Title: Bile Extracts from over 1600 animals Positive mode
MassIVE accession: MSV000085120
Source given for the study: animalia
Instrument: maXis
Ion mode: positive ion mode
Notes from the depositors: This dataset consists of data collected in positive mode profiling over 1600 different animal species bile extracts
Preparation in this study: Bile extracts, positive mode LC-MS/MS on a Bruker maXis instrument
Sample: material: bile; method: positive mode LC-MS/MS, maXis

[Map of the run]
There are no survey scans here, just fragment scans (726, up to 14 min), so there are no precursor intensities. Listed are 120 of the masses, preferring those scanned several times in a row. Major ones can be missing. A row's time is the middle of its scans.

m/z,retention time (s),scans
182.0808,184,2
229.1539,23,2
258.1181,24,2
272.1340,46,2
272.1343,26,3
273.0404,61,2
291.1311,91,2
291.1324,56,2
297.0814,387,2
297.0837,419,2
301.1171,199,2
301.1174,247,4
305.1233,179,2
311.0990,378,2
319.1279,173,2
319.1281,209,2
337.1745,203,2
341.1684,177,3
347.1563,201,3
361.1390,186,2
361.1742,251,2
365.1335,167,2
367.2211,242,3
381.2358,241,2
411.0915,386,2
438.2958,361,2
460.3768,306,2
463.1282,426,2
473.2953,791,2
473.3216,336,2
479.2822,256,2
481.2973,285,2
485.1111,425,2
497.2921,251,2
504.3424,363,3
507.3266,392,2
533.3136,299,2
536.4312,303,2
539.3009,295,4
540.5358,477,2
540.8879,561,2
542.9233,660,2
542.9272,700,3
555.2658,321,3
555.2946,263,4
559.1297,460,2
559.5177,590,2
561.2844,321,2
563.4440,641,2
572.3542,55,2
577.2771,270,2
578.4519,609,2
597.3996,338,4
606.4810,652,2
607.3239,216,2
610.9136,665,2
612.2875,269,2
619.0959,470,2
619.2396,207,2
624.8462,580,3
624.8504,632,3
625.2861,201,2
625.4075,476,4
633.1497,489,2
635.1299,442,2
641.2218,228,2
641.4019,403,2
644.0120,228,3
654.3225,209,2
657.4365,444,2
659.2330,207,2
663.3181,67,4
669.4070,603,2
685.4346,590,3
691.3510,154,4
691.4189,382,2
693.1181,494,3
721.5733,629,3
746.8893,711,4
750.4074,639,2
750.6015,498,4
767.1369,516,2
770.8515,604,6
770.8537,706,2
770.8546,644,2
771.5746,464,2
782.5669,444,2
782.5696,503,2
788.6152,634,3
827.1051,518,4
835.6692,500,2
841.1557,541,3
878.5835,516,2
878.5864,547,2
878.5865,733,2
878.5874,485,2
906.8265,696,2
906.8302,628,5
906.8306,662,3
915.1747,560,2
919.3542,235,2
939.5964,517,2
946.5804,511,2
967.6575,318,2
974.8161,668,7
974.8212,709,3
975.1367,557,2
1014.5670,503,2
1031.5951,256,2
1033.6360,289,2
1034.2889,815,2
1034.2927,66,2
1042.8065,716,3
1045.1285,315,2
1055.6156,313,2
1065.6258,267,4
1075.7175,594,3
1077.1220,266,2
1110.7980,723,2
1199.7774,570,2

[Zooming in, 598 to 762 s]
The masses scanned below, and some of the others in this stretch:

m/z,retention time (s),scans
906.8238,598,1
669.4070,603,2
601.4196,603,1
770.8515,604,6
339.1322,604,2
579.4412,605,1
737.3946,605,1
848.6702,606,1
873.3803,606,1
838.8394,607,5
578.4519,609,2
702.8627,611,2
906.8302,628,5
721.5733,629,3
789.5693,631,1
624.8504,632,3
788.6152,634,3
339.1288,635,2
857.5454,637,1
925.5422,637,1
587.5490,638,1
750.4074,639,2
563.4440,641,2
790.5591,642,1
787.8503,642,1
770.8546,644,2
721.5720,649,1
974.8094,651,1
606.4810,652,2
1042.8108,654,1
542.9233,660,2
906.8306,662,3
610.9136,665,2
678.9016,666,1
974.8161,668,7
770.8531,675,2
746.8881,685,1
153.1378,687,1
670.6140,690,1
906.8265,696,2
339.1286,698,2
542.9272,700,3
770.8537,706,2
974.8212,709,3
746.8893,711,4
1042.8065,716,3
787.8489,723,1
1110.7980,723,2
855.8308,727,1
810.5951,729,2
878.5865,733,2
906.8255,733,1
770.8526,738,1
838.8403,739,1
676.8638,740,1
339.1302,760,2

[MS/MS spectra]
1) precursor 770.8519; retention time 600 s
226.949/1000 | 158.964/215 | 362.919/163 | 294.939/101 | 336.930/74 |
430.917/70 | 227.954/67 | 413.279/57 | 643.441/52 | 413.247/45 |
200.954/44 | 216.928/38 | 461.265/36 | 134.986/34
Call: Likely salt cluster ion.

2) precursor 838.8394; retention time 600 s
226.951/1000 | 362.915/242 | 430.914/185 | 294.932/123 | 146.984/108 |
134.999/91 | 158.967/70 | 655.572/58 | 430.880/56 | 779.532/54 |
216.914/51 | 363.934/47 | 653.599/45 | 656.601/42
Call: Likely salt cluster ion. This scan alone may not settle the call.

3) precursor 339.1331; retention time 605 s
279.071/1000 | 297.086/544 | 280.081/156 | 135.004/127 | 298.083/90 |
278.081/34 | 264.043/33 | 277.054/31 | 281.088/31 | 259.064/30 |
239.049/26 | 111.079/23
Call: Ion formula probably C17H18F3N2O2+.
Peak formulas, by exact mass: 279.071 C14H10F3N2O+ (C3H8O lost) | 297.086 C14H12F3N2O2+ (C3H6 lost)
Candidates for C17H17F3N2O2 [M+H]+, with the chance of each: 24% Cc1c(Nc2ncccc2C(=O)OC(C)C)cccc1C(F)(F)F | 76% none of these

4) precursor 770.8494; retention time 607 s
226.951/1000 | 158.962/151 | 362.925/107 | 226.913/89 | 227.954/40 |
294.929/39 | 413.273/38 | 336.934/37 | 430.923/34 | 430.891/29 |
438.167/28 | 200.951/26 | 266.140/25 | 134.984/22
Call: Likely salt cluster ion.

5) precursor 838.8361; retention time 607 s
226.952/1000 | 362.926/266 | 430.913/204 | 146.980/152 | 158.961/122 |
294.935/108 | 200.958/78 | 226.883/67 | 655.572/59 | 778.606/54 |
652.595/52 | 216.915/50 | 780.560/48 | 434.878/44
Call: Likely salt cluster ion.

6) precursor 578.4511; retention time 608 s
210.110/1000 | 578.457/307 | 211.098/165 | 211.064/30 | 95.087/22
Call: Tentative formulas, best first: C33H60N3O5+ 0.15.

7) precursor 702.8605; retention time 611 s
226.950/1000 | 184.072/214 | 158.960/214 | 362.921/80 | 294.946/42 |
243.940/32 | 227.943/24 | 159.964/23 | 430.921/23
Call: Likely salt cluster ion. This scan alone may not settle the call.

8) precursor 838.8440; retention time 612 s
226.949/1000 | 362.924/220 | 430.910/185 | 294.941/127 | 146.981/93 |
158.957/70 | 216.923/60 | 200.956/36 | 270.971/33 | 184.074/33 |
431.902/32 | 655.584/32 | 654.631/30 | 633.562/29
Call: Likely salt cluster ion.

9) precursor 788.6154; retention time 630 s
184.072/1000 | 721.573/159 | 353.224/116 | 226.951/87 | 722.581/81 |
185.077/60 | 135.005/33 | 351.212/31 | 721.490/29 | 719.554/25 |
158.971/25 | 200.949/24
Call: Level 3: PC 36:1 | C44H86NO8P | [M+H]+.
Peak formulas, by exact mass: 184.072 C5H15NO4P+ | 721.573 C40H82O8P+ (C4H5N lost) | 722.581 C43H81NO5P+

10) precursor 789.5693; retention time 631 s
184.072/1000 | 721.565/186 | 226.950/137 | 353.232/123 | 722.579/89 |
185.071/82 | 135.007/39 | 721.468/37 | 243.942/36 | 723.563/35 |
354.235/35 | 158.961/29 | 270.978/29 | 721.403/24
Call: A weak lead: PC 34:3;O, C42H78NO9P, [M+NH4]+.
Peak formulas, by exact mass: 184.072 C5H15NO4P+ | 185.071 C11H9N2O+

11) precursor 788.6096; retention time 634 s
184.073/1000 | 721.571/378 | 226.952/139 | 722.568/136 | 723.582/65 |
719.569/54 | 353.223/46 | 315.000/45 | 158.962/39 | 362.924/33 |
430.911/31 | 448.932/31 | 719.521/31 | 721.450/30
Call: [M+H]+ of PC 36:1, C44H86NO8P (rule-based lipid annotation). Only the total of carbons and double bonds is known.
Peak formulas, by exact mass: 184.073 C5H15NO4P+ | 721.571 C40H82O8P+ (C4H5N lost) | 722.568 C39H81NO8P+ (C5H6 lost)

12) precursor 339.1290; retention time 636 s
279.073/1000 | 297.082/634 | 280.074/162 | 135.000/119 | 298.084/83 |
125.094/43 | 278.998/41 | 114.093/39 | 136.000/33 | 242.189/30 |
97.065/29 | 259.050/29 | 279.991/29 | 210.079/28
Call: Ion formula probably C17H18F3N2O2+.
Peak formulas, by exact mass: 279.073 C14H10F3N2O+ (C3H8O lost) | 297.082 C14H12F3N2O2+ (C3H6 lost)
Candidates for C17H17F3N2O2 [M+H]+, with the chance of each: 23% Cc1c(Nc2ncccc2C(=O)OC(C)C)cccc1C(F)(F)F | 77% none of these

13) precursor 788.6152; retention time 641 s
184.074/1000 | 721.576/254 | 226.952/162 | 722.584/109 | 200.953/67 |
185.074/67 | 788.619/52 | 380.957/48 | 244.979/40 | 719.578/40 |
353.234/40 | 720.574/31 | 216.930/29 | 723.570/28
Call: phosphatidylcholine; PC 36:1; C44H86NO8P; [M+H]+. Sum composition; the individual chains are not resolved.
Peak formulas, by exact mass: 721.576 C40H82O8P+ (C4H5N lost) | 722.584 C43H81NO5P+ | 788.619 C44H87NO8P+ (precursor)

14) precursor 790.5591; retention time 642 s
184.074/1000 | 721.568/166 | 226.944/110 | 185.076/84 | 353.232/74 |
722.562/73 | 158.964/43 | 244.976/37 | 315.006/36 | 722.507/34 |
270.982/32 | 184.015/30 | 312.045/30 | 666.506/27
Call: A weak lead: PC 34:2;O2, C42H80NO10P, [M+H]+.
Peak formulas, by exact mass: 353.232 C20H33O5+

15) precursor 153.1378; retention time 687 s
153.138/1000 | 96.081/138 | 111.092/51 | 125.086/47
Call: The ion is C9H17N2+.
Peak formulas, by exact mass: 96.081 C6H10N+ (C3H7N lost) | 111.092 C6H11N2+ (C3H6 lost) | 153.138 C9H17N2+ (precursor)

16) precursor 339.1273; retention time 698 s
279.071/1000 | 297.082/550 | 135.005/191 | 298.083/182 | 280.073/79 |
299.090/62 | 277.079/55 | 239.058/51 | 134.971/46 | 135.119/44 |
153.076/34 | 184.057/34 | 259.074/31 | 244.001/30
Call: Ion formula probably C17H18F3N2O2+.
Peak formulas, by exact mass: 277.079 C14H11F2N2O2+ (C3H7F lost) | 279.071 C14H10F3N2O+ (C3H8O lost) | 297.082 C14H12F3N2O2+ (C3H6 lost)
Candidates for C17H17F3N2O2 [M+H]+, with the chance of each: 23% Cc1c(Nc2ncccc2C(=O)OC(C)C)cccc1C(F)(F)F | 77% none of these

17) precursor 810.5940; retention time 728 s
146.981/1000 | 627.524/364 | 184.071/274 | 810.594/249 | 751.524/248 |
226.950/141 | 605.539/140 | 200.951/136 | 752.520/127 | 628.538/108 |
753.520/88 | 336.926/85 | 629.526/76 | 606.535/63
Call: Ion formula probably C46H85NO8P+.

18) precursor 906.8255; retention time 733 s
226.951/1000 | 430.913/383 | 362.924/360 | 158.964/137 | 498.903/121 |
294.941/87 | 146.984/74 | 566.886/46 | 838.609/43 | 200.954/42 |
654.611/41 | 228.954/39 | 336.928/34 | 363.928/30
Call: Likely salt cluster ion.

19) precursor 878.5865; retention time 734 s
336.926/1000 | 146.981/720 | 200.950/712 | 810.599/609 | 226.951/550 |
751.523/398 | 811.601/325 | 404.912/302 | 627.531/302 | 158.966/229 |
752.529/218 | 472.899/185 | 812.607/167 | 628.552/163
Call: Ion formula probably C47H86NNaO10P+. This ion alone may not settle the call.

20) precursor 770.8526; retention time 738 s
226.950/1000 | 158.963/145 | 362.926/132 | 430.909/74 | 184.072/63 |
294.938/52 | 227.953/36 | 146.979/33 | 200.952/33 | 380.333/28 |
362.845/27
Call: Likely salt cluster ion. This scan alone may not settle the call.

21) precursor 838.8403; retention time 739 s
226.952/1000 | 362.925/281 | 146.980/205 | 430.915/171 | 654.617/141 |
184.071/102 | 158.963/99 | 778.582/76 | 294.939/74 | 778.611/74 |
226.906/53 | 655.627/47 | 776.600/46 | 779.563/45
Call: Likely salt cluster ion.

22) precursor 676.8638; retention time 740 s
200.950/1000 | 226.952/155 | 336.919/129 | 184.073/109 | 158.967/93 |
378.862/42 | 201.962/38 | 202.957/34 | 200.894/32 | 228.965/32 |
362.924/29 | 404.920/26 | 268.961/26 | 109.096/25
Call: Likely inorganic or metal-containing ion.

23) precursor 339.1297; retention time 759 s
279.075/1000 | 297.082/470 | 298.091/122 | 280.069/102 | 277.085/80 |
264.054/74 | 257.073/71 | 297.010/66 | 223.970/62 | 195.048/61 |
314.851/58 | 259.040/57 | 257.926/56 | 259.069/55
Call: Ion formula probably C17H18F3N2O2+.
Peak formulas, by exact mass: 277.085 C16H12F3O+ (CH6N2O lost) | 279.075 C14H10F3N2O+ (C3H8O lost) | 297.082 C14H12F3N2O2+ (C3H6 lost)
Candidates for C17H17F3N2O2 [M+H]+, with the chance of each: 23% Cc1c(Nc2ncccc2C(=O)OC(C)C)cccc1C(F)(F)F | 77% none of these

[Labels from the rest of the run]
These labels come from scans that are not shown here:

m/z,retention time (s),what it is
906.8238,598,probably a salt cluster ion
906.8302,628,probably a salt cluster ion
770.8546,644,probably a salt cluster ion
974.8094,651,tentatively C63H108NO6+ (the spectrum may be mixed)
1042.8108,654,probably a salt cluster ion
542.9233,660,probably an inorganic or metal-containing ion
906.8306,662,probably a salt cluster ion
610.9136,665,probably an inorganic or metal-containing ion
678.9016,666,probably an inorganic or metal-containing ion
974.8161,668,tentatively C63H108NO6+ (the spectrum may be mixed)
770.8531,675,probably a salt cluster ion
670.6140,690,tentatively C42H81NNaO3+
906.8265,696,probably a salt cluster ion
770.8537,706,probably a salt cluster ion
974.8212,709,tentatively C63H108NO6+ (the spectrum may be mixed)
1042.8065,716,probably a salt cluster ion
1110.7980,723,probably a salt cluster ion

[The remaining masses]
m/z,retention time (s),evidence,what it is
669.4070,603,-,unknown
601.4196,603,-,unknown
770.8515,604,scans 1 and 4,probably a salt cluster ion
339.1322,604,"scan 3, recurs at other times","tentatively C17H18F3N2O2+ (perhaps background, or a peak's tail)"
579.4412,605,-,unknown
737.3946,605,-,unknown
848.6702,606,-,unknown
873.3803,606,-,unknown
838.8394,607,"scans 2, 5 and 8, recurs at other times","probably a salt cluster ion (perhaps background, or a peak's tail)"
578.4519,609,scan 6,unknown
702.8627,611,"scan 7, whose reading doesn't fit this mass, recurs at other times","unknown (perhaps background, or a peak's tail)"
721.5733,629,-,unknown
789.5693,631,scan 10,"tentatively PC 34:3;O, C42H78NO9P [M+NH4]+"
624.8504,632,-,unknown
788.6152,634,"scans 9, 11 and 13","PC 36:1, C44H86NO8P [M+H]+"
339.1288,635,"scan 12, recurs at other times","tentatively C17H18F3N2O2+ (perhaps background, or a peak's tail)"
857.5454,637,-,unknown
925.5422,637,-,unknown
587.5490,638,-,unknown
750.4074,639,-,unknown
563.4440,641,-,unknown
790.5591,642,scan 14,"tentatively PC 34:2;O2, C42H80NO10P [M+H]+"
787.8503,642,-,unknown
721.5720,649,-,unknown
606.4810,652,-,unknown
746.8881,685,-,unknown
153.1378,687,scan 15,C9H17N2+
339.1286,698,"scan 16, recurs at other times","tentatively C17H18F3N2O2+ (perhaps background, or a peak's tail)"
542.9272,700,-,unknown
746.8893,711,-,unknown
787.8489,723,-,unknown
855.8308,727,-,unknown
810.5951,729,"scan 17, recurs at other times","tentatively C46H85NO8P+ (perhaps background, or a peak's tail)"
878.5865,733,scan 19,tentatively C47H86NNaO10P+
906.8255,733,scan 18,probably a salt cluster ion
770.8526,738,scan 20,probably a salt cluster ion
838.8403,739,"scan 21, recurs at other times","probably a salt cluster ion (perhaps background, or a peak's tail)"
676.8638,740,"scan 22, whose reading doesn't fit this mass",unknown
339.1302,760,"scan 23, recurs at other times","tentatively C17H18F3N2O2+ (perhaps background, or a peak's tail)"